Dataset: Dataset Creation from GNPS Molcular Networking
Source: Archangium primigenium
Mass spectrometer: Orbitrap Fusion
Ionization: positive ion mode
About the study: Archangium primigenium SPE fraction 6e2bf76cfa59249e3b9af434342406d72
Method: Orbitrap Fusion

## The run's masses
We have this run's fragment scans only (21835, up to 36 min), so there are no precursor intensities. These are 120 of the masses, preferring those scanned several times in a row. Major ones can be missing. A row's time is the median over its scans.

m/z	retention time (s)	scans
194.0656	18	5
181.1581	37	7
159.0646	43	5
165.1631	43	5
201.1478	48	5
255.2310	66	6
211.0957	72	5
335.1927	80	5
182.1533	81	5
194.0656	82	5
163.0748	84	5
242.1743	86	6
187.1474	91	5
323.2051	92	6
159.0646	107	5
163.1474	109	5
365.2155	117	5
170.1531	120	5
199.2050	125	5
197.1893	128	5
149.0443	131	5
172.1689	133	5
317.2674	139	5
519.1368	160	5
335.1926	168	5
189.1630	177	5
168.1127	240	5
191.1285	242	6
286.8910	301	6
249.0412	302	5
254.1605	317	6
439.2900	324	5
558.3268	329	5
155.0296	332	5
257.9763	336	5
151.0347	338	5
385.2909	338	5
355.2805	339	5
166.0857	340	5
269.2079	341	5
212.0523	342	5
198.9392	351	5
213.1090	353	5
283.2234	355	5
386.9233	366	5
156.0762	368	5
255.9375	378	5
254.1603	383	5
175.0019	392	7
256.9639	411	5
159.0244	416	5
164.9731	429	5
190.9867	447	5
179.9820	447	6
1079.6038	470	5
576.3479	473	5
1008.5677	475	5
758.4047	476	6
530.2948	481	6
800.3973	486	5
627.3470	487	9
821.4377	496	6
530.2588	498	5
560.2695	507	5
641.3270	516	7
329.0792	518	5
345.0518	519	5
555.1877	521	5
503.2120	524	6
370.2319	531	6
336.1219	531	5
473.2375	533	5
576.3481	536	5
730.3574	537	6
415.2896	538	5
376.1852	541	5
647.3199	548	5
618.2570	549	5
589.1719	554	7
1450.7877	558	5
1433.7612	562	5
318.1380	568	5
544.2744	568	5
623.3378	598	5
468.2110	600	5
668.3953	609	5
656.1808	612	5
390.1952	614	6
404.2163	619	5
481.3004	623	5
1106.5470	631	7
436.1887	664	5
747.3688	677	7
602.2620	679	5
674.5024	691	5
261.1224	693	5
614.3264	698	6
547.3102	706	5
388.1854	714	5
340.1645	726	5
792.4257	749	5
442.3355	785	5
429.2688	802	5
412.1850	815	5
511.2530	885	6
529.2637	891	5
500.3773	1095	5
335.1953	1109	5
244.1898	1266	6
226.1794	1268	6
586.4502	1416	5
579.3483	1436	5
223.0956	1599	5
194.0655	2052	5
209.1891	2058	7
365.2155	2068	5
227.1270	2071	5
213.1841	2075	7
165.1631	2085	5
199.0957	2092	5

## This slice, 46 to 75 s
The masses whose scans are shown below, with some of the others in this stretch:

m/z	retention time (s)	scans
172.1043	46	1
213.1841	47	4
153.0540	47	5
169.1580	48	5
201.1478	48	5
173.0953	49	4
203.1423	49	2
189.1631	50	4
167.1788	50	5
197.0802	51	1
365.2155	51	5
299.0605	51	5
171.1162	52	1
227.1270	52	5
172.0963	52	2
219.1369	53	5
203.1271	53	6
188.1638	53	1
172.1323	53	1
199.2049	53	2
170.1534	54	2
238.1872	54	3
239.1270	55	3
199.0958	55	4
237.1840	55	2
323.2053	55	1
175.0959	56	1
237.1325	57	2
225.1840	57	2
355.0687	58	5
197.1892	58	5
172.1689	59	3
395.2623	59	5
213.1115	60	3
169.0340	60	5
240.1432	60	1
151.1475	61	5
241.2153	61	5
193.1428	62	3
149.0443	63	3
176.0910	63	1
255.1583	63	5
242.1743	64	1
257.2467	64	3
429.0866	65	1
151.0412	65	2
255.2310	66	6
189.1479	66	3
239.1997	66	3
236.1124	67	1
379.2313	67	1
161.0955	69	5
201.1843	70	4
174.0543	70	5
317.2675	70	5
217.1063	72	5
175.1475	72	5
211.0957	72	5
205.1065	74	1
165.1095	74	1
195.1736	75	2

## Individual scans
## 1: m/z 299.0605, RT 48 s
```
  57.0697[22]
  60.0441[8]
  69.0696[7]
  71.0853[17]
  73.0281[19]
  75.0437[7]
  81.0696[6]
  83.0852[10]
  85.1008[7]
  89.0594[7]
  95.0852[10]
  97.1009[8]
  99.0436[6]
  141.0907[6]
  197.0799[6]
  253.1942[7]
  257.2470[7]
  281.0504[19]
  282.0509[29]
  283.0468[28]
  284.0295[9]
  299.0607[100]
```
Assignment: Precursor loses H2O to 281.0504. Small ions: 99.0436 C5H7O2+, 97.1009 C7H13+, 95.0852 C7H11+, 89.0594 C4H9O2+, 85.1008 C6H13+, 83.0852 C6H11+, 81.0696 C6H9+, 75.0437 C3H7O2+, 73.0281 C3H5O2+, 71.0853 C5H11+, 69.0696 C5H9+, 60.0441 C2H6NO+, 57.0697 C4H9+. Commonly read as 89.0594 (polyethylene glycol unit), though other structures fit.

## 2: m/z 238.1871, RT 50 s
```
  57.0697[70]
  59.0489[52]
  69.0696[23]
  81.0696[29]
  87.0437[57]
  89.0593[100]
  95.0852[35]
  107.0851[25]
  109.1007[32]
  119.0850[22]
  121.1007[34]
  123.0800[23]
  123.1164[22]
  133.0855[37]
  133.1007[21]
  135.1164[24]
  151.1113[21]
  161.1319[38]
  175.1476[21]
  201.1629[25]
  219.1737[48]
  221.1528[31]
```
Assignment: Likely formula C15H24O2 ([M+H]+, ion C15H25O2+). The selected precursor is its M+1 isotope peak.

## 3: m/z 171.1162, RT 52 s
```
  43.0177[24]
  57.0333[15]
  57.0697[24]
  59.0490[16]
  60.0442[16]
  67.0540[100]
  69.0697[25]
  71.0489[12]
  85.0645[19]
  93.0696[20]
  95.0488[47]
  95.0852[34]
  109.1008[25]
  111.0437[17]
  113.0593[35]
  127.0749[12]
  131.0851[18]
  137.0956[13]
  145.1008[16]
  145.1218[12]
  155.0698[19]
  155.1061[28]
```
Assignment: Ion formula probably C13H15+. This spectrum alone may not be enough to confirm it. Some main peaks are unassigned, so the spectrum may be mixed.

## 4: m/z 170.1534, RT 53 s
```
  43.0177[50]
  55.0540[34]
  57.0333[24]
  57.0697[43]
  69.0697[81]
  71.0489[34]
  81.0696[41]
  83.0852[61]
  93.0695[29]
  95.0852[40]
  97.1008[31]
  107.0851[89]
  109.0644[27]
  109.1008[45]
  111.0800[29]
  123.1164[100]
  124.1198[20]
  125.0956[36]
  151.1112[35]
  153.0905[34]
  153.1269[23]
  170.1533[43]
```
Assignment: Likely formula C10H16O ([M+NH4]+, ion C10H20NO+).
Peak formulas, by exact mass: 170.1533 precursor | 153.1269 C10H17O+ | 125.0956 C8H13O+ | 123.1164 C9H15+ | 111.0800 C7H11O+ | 109.1008 C8H13+ | 107.0851 C8H11+ | 97.1008 C7H13+ | 95.0852 C7H11+ | 93.0695 C7H9+ | 83.0852 C6H11+ | 81.0696 C6H9+ | 71.0489 C4H7O+ | 69.0697 C5H9+ | 57.0697 C4H9+ | 57.0333 C3H5O+ | 55.0540 C4H7+ | 43.0177 C2H3O+

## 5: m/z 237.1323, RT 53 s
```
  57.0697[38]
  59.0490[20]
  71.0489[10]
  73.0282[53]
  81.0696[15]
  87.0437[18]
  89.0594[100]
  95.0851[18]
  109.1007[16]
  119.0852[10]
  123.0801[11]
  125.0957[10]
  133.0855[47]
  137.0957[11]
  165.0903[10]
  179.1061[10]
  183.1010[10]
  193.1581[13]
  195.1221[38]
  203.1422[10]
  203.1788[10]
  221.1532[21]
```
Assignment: Likely formula C10H20O6 ([M+H]+, ion C10H21O6+).
Peak formulas, by exact mass: 195.1221 C8H19O5+ | 183.1010 C10H15O3+ | 165.0903 C10H13O2+ | 137.0957 C9H13O+ | 133.0855 C6H13O3+ | 125.0957 C8H13O+ | 123.0801 C8H11O+ | 119.0852 C9H11+ | 109.1007 C8H13+ | 95.0851 C7H11+ | 89.0594 C4H9O2+ | 87.0437 C4H7O2+ | 81.0696 C6H9+ | 73.0282 C3H5O2+ | 71.0489 C4H7O+ | 59.0490 C3H7O+ | 57.0697 C4H9+

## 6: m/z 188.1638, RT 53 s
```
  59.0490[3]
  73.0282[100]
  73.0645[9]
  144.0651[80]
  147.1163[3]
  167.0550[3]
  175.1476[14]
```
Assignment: The ion is C10H22NO2+.
Peak formulas, by exact mass: 73.0645 C4H9O+ | 73.0282 C3H5O2+

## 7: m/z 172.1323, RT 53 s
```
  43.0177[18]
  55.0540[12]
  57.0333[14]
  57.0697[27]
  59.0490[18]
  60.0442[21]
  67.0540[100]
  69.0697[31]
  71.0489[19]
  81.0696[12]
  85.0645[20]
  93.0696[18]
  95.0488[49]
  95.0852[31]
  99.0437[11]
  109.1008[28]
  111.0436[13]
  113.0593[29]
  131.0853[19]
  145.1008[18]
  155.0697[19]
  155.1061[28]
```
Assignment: The ion is C9H18NO2+.
Peak formulas, by exact mass: 155.1061 C9H15O2+ | 113.0593 C6H9O2+ | 109.1008 C8H13+ | 99.0437 C5H7O2+ | 95.0852 C7H11+ | 95.0488 C6H7O+ | 93.0696 C7H9+ | 85.0645 C5H9O+ | 81.0696 C6H9+ | 71.0489 C4H7O+ | 69.0697 C5H9+ | 67.0540 C5H7+ | 59.0490 C3H7O+ | 57.0697 C4H9+ | 57.0333 C3H5O+ | 55.0540 C4H7+ | 43.0177 C2H3O+

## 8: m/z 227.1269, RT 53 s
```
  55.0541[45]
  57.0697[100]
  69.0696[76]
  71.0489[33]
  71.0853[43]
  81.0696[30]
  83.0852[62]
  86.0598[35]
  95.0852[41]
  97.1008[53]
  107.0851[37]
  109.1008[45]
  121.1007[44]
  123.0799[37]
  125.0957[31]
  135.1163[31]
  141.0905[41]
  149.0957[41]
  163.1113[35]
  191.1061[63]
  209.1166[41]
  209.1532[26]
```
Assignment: Likely formula C12H18O4 ([M+H]+, ion C12H19O4+).
Peak formulas, by exact mass: 209.1166 C12H17O3+ | 191.1061 C12H15O2+ | 163.1113 C11H15O+ | 149.0957 C10H13O+ | 141.0905 C8H13O2+ | 135.1163 C10H15+ | 125.0957 C8H13O+ | 123.0799 C8H11O+ | 121.1007 C9H13+ | 109.1008 C8H13+ | 107.0851 C8H11+ | 97.1008 C7H13+ | 95.0852 C7H11+ | 83.0852 C6H11+ | 81.0696 C6H9+ | 71.0853 C5H11+ | 71.0489 C4H7O+ | 69.0696 C5H9+ | 57.0697 C4H9+ | 55.0541 C4H7+

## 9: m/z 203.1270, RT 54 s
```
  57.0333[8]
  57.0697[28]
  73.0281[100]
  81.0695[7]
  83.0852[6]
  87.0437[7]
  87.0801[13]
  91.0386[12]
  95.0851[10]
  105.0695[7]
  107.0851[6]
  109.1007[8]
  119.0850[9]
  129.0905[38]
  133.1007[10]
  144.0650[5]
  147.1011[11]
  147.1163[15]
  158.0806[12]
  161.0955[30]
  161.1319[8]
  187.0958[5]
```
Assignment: Likely formula C10H18O4 ([M+H]+, ion C10H19O4+).
Peak formulas, by exact mass: 187.0958 C9H15O4+ | 147.1011 C7H15O3+ | 129.0905 C7H13O2+ | 119.0850 C9H11+ | 109.1007 C8H13+ | 107.0851 C8H11+ | 105.0695 C8H9+ | 95.0851 C7H11+ | 91.0386 C3H7O3+ | 87.0801 C5H11O+ | 87.0437 C4H7O2+ | 83.0852 C6H11+ | 81.0695 C6H9+ | 73.0281 C3H5O2+ | 57.0697 C4H9+ | 57.0333 C3H5O+

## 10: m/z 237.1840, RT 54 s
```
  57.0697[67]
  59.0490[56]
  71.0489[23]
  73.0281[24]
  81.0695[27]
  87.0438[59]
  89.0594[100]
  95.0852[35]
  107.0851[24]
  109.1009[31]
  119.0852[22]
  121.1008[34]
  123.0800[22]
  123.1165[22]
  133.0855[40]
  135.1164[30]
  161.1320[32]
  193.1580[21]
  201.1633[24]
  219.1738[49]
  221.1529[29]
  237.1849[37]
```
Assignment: Likely formula C15H24O2 ([M+H]+, ion C15H25O2+).
Peak formulas, by exact mass: 237.1849 precursor | 221.1529 C14H21O2+ | 219.1738 C15H23O+ | 201.1633 C15H21+ | 193.1580 C13H21O+ | 161.1320 C12H17+ | 135.1164 C10H15+ | 123.1165 C9H15+ | 123.0800 C8H11O+ | 121.1008 C9H13+ | 119.0852 C9H11+ | 109.1009 C8H13+ | 107.0851 C8H11+ | 95.0852 C7H11+ | 87.0438 C4H7O2+ | 81.0695 C6H9+ | 73.0281 C3H5O2+ | 71.0489 C4H7O+ | 59.0490 C3H7O+ | 57.0697 C4H9+

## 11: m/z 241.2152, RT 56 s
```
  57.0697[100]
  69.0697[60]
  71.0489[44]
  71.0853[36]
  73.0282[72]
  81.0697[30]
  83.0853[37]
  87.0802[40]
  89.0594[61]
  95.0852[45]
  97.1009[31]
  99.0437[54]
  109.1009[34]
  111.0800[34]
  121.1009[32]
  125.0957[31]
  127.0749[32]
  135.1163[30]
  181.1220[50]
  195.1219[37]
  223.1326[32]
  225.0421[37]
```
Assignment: A weak lead: FA 15:1, C15H28O2, [M+H]+.
Peak formulas, by exact mass: 127.0749 C7H11O2+ | 125.0957 C8H13O+ | 121.1009 C9H13+ | 111.0800 C7H11O+ | 109.1009 C8H13+ | 99.0437 C5H7O2+ | 97.1009 C7H13+ | 95.0852 C7H11+ | 87.0802 C5H11O+ | 83.0853 C6H11+ | 81.0697 C6H9+ | 73.0282 C3H5O2+ | 71.0853 C5H11+ | 71.0489 C4H7O+ | 69.0697 C5H9+ | 57.0697 C4H9+

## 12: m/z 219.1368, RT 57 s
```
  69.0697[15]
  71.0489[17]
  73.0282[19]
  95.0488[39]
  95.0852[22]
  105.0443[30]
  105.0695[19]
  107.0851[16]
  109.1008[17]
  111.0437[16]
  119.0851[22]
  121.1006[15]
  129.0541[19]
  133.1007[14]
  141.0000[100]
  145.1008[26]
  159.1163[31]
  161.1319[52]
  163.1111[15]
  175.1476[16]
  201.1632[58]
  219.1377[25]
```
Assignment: Likely formula C14H18O2 ([M+H]+, ion C14H19O2+).
Peak formulas, by exact mass: 219.1377 precursor | 175.1476 C13H19+ | 163.1111 C11H15O+ | 161.1319 C12H17+ | 159.1163 C12H15+ | 145.1008 C11H13+ | 133.1007 C10H13+ | 121.1006 C9H13+ | 119.0851 C9H11+ | 111.0437 C6H7O2+ | 109.1008 C8H13+ | 107.0851 C8H11+ | 105.0695 C8H9+ | 95.0852 C7H11+ | 95.0488 C6H7O+ | 73.0282 C3H5O2+ | 71.0489 C4H7O+ | 69.0697 C5H9+

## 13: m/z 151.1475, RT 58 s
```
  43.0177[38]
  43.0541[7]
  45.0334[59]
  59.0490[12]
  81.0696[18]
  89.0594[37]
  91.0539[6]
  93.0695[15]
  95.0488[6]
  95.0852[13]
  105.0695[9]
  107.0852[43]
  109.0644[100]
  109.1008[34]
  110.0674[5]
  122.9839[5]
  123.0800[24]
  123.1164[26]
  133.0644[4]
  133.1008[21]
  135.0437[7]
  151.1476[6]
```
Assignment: Ion formula probably C11H19+. Some main peaks are unassigned, so the spectrum may be mixed.

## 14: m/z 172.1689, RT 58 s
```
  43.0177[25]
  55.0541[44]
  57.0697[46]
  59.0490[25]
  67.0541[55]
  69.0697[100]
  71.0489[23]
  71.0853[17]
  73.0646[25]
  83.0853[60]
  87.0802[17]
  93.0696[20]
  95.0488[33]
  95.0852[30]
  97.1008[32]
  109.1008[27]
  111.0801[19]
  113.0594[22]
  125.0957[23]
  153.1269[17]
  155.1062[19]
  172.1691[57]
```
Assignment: Likely formula C10H18O ([M+NH4]+, ion C10H22NO+).
Peak formulas, by exact mass: 172.1691 precursor | 109.1008 C8H13+ | 97.1008 C7H13+ | 95.0852 C7H11+ | 93.0696 C7H9+ | 87.0802 C5H11O+ | 83.0853 C6H11+ | 73.0646 C4H9O+ | 71.0853 C5H11+ | 71.0489 C4H7O+ | 69.0697 C5H9+ | 67.0541 C5H7+ | 59.0490 C3H7O+ | 57.0697 C4H9+ | 55.0541 C4H7+ | 43.0177 C2H3O+

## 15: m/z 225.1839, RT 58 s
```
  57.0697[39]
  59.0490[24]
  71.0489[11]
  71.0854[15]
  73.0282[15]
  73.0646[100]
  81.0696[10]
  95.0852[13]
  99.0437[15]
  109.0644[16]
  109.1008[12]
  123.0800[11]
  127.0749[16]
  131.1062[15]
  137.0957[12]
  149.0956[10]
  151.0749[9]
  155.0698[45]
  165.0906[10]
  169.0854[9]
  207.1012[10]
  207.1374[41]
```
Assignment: Likely formula C14H24O2 ([M+H]+, ion C14H25O2+).
Peak formulas, by exact mass: 137.0957 C9H13O+ | 131.1062 C7H15O2+ | 127.0749 C7H11O2+ | 123.0800 C8H11O+ | 109.1008 C8H13+ | 109.0644 C7H9O+ | 99.0437 C5H7O2+ | 95.0852 C7H11+ | 81.0696 C6H9+ | 73.0646 C4H9O+ | 73.0282 C3H5O2+ | 71.0854 C5H11+ | 71.0489 C4H7O+ | 59.0490 C3H7O+ | 57.0697 C4H9+

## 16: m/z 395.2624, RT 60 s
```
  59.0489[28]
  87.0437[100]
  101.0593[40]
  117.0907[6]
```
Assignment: Likely formula C19H38O8 ([M+H]+, ion C19H39O8+).
Peak formulas, by exact mass: 117.0907 C6H13O2+ | 101.0593 C5H9O2+ | 87.0437 C4H7O2+ | 59.0489 C3H7O+

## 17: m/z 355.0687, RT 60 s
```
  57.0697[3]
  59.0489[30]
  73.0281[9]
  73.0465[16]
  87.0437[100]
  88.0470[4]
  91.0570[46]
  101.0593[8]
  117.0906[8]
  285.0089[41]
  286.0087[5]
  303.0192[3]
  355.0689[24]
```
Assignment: Small ions: 117.0906 C6H13O2+, 101.0593 C5H9O2+, 87.0437 C4H7O2+, 73.0281 C3H5O2+, 59.0489 C3H7O+.

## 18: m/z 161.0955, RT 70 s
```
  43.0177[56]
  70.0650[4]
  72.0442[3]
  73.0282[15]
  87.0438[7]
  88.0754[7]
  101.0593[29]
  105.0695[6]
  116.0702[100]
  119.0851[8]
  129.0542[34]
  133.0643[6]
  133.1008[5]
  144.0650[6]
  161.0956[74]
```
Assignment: Ion formula probably C11H13O+. This spectrum alone may not be enough to confirm it. Some main peaks are unassigned, so the spectrum may be mixed.

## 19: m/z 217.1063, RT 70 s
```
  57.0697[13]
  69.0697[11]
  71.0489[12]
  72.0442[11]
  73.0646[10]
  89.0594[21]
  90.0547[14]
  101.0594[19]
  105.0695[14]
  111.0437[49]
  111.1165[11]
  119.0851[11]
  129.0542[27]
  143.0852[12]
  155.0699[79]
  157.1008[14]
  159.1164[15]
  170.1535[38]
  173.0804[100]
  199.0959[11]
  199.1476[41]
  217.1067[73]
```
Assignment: Likely formula C10H16O5 ([M+H]+, ion C10H17O5+).
Possible structures for C10H16O5 [M+H]+ (probability): Lactone G (AA-DEG), O=C1CCCCC(=O)OCCOCCO1: 31% | something else: 69%
Peak formulas, by exact mass: 217.1067 precursor | 199.0959 C10H15O4+ | 173.0804 C8H13O4+ | 155.0699 C8H11O3+ | 129.0542 C6H9O3+ | 119.0851 C9H11+ | 111.1165 C8H15+ | 111.0437 C6H7O2+ | 105.0695 C8H9+ | 101.0594 C5H9O2+ | 89.0594 C4H9O2+ | 73.0646 C4H9O+ | 71.0489 C4H7O+ | 69.0697 C5H9+ | 57.0697 C4H9+

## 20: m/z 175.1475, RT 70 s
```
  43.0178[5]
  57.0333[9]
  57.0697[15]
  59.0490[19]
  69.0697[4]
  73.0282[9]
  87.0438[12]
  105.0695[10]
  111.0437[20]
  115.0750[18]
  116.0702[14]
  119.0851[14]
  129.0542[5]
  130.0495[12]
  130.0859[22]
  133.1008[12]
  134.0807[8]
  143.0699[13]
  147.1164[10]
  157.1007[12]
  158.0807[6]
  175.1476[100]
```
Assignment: Ion formula probably C13H19+. This spectrum alone may not be enough to confirm it.

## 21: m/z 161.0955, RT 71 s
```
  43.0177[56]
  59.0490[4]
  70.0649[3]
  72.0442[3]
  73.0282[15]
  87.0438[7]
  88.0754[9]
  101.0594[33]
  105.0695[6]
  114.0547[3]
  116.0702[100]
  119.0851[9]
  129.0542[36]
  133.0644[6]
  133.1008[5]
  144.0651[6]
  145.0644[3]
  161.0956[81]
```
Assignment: Ion formula probably C11H13O+. This spectrum alone may not be enough to confirm it. Some main peaks are unassigned, so the spectrum may be mixed.

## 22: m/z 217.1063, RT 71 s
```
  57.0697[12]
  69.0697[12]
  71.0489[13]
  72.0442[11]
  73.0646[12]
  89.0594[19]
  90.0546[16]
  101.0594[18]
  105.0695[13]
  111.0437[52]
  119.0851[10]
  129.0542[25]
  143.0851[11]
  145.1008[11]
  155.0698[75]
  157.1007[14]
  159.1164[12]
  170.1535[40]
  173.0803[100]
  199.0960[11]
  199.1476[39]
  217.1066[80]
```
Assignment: Ion formula probably C10H17O5+.
Possible structures for C10H16O5 [M+H]+ (probability): Lactone G (AA-DEG), O=C1CCCCC(=O)OCCOCCO1: 21% | 1,2,7-trioxacyclotridecane-8,13-dione, O=C1CCCCC(=O)OOCCCCO1: 5% | something else: 74%
Peak formulas, by exact mass: 217.1066 precursor | 199.0960 C10H15O4+ | 173.0803 C8H13O4+ | 155.0698 C8H11O3+ | 129.0542 C6H9O3+ | 119.0851 C9H11+ | 111.0437 C6H7O2+ | 105.0695 C8H9+ | 101.0594 C5H9O2+ | 89.0594 C4H9O2+ | 73.0646 C4H9O+ | 71.0489 C4H7O+ | 69.0697 C5H9+ | 57.0697 C4H9+

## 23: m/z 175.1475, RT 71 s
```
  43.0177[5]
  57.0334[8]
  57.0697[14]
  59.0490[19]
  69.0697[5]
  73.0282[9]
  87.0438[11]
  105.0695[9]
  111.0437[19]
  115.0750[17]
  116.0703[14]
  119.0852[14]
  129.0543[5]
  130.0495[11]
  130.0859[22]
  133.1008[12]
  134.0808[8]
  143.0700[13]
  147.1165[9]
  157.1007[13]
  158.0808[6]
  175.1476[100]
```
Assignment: Ion formula probably C13H19+. This spectrum alone may not be enough to confirm it.

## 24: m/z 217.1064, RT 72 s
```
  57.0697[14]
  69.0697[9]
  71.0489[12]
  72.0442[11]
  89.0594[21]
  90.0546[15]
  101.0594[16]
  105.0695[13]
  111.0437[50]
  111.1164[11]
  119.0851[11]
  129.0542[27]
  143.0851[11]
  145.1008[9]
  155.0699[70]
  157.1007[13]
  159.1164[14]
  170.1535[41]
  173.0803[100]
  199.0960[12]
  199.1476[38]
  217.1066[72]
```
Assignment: Likely formula C10H16O5 ([M+H]+, ion C10H17O5+).
Possible structures (probability): Lactone G (AA-DEG), O=C1CCCCC(=O)OCCOCCO1 as [M+H]+: 30% | 1,2,7-trioxacyclotridecane-8,13-dione, O=C1CCCCC(=O)OOCCCCO1 as [M+H]+: 5% | bis(2-hydroxyethyl) hexanedioate, O=C(CCCCC(=O)OCCO)OCCO as [M+H-H2O]+: 3% | something else: 62%
Peak formulas, by exact mass: 217.1066 precursor | 199.0960 C10H15O4+ | 173.0803 C8H13O4+ | 155.0699 C8H11O3+ | 129.0542 C6H9O3+ | 119.0851 C9H11+ | 111.1164 C8H15+ | 111.0437 C6H7O2+ | 105.0695 C8H9+ | 101.0594 C5H9O2+ | 89.0594 C4H9O2+ | 71.0489 C4H7O+ | 69.0697 C5H9+ | 57.0697 C4H9+

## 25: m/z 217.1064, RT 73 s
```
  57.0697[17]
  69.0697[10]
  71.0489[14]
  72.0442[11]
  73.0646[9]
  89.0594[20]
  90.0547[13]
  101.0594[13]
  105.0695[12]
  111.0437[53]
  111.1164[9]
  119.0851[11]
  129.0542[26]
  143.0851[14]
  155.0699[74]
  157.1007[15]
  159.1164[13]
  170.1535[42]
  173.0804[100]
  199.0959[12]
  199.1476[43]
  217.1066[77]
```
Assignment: Ion formula probably C10H17O5+.
Possible structures for C10H16O5 [M+H]+ (probability): Lactone G (AA-DEG), O=C1CCCCC(=O)OCCOCCO1: 21% | 1,2,7-trioxacyclotridecane-8,13-dione, O=C1CCCCC(=O)OOCCCCO1: 3% | something else: 76%
Peak formulas, by exact mass: 217.1066 precursor | 199.0959 C10H15O4+ | 173.0804 C8H13O4+ | 155.0699 C8H11O3+ | 129.0542 C6H9O3+ | 119.0851 C9H11+ | 111.1164 C8H15+ | 111.0437 C6H7O2+ | 105.0695 C8H9+ | 101.0594 C5H9O2+ | 89.0594 C4H9O2+ | 73.0646 C4H9O+ | 71.0489 C4H7O+ | 69.0697 C5H9+ | 57.0697 C4H9+

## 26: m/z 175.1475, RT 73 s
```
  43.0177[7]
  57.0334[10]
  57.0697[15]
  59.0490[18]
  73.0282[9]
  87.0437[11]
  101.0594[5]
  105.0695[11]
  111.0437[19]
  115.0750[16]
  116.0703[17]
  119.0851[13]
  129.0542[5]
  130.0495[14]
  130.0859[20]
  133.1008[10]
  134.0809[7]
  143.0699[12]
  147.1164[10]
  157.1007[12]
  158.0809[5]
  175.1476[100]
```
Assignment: Ion formula probably C13H19+. This spectrum alone may not be enough to confirm it.

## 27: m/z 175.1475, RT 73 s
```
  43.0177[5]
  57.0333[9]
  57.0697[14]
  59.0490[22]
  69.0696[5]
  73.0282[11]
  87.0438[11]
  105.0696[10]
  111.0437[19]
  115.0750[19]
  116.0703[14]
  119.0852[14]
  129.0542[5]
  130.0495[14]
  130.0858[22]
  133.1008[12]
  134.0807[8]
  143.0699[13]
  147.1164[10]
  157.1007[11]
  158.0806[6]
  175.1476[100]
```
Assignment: Ion formula probably C13H19+. This spectrum alone may not be enough to confirm it.

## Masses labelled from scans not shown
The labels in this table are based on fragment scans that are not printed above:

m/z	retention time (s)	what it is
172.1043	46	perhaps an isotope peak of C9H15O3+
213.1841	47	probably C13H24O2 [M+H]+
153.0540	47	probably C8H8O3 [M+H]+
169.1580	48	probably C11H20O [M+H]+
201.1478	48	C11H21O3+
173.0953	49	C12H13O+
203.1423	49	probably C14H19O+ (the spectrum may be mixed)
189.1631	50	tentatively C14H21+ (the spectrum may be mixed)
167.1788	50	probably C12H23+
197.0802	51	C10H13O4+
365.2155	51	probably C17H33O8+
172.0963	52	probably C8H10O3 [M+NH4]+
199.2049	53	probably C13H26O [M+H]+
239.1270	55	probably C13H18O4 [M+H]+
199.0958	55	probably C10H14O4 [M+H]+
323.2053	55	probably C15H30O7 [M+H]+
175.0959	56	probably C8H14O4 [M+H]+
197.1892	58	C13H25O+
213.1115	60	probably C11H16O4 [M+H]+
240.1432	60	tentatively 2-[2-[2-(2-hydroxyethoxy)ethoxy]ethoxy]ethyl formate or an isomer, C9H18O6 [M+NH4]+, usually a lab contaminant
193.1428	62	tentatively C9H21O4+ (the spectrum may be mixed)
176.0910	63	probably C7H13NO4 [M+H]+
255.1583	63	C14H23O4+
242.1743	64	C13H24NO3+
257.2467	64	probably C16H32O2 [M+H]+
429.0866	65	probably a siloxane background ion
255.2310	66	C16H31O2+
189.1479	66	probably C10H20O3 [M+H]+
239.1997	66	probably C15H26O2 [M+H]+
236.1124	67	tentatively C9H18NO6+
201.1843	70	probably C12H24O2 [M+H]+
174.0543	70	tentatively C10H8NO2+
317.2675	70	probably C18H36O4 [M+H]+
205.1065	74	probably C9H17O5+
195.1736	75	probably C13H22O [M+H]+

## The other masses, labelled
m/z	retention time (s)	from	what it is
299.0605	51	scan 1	unknown
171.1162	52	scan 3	tentatively C13H15+ (the spectrum may be mixed)
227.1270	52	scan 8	probably C12H18O4 [M+H]+
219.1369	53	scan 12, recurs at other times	probably C14H18O2 [M+H]+ (perhaps background, or a peak's tail)
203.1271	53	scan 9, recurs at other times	probably C10H18O4 [M+H]+ (perhaps background, or a peak's tail)
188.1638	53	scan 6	C10H22NO2+
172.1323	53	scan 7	C9H18NO2+
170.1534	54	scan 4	probably C10H16O [M+NH4]+
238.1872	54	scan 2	perhaps an isotope peak of C15H25O2+
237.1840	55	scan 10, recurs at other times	probably C15H24O2 [M+H]+ (perhaps background, or a peak's tail)
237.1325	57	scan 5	probably C10H20O6 [M+H]+
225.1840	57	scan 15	probably C14H24O2 [M+H]+
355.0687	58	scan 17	unknown
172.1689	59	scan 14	probably C10H18O [M+NH4]+
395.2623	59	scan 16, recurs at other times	probably C19H38O8 [M+H]+ (perhaps background, or a peak's tail)
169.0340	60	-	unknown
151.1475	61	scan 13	tentatively C11H19+ (the spectrum may be mixed)
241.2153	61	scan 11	tentatively FA 15:1, C15H28O2 [M+H]+
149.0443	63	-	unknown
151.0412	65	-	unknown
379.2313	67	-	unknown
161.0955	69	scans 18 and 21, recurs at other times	tentatively C11H13O+ (the spectrum may be mixed) (perhaps background, or a peak's tail)
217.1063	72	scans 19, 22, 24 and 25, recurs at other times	probably C10H16O5 [M+H]+ (perhaps background, or a peak's tail)
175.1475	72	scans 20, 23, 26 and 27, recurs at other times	tentatively C13H19+ (perhaps background, or a peak's tail)
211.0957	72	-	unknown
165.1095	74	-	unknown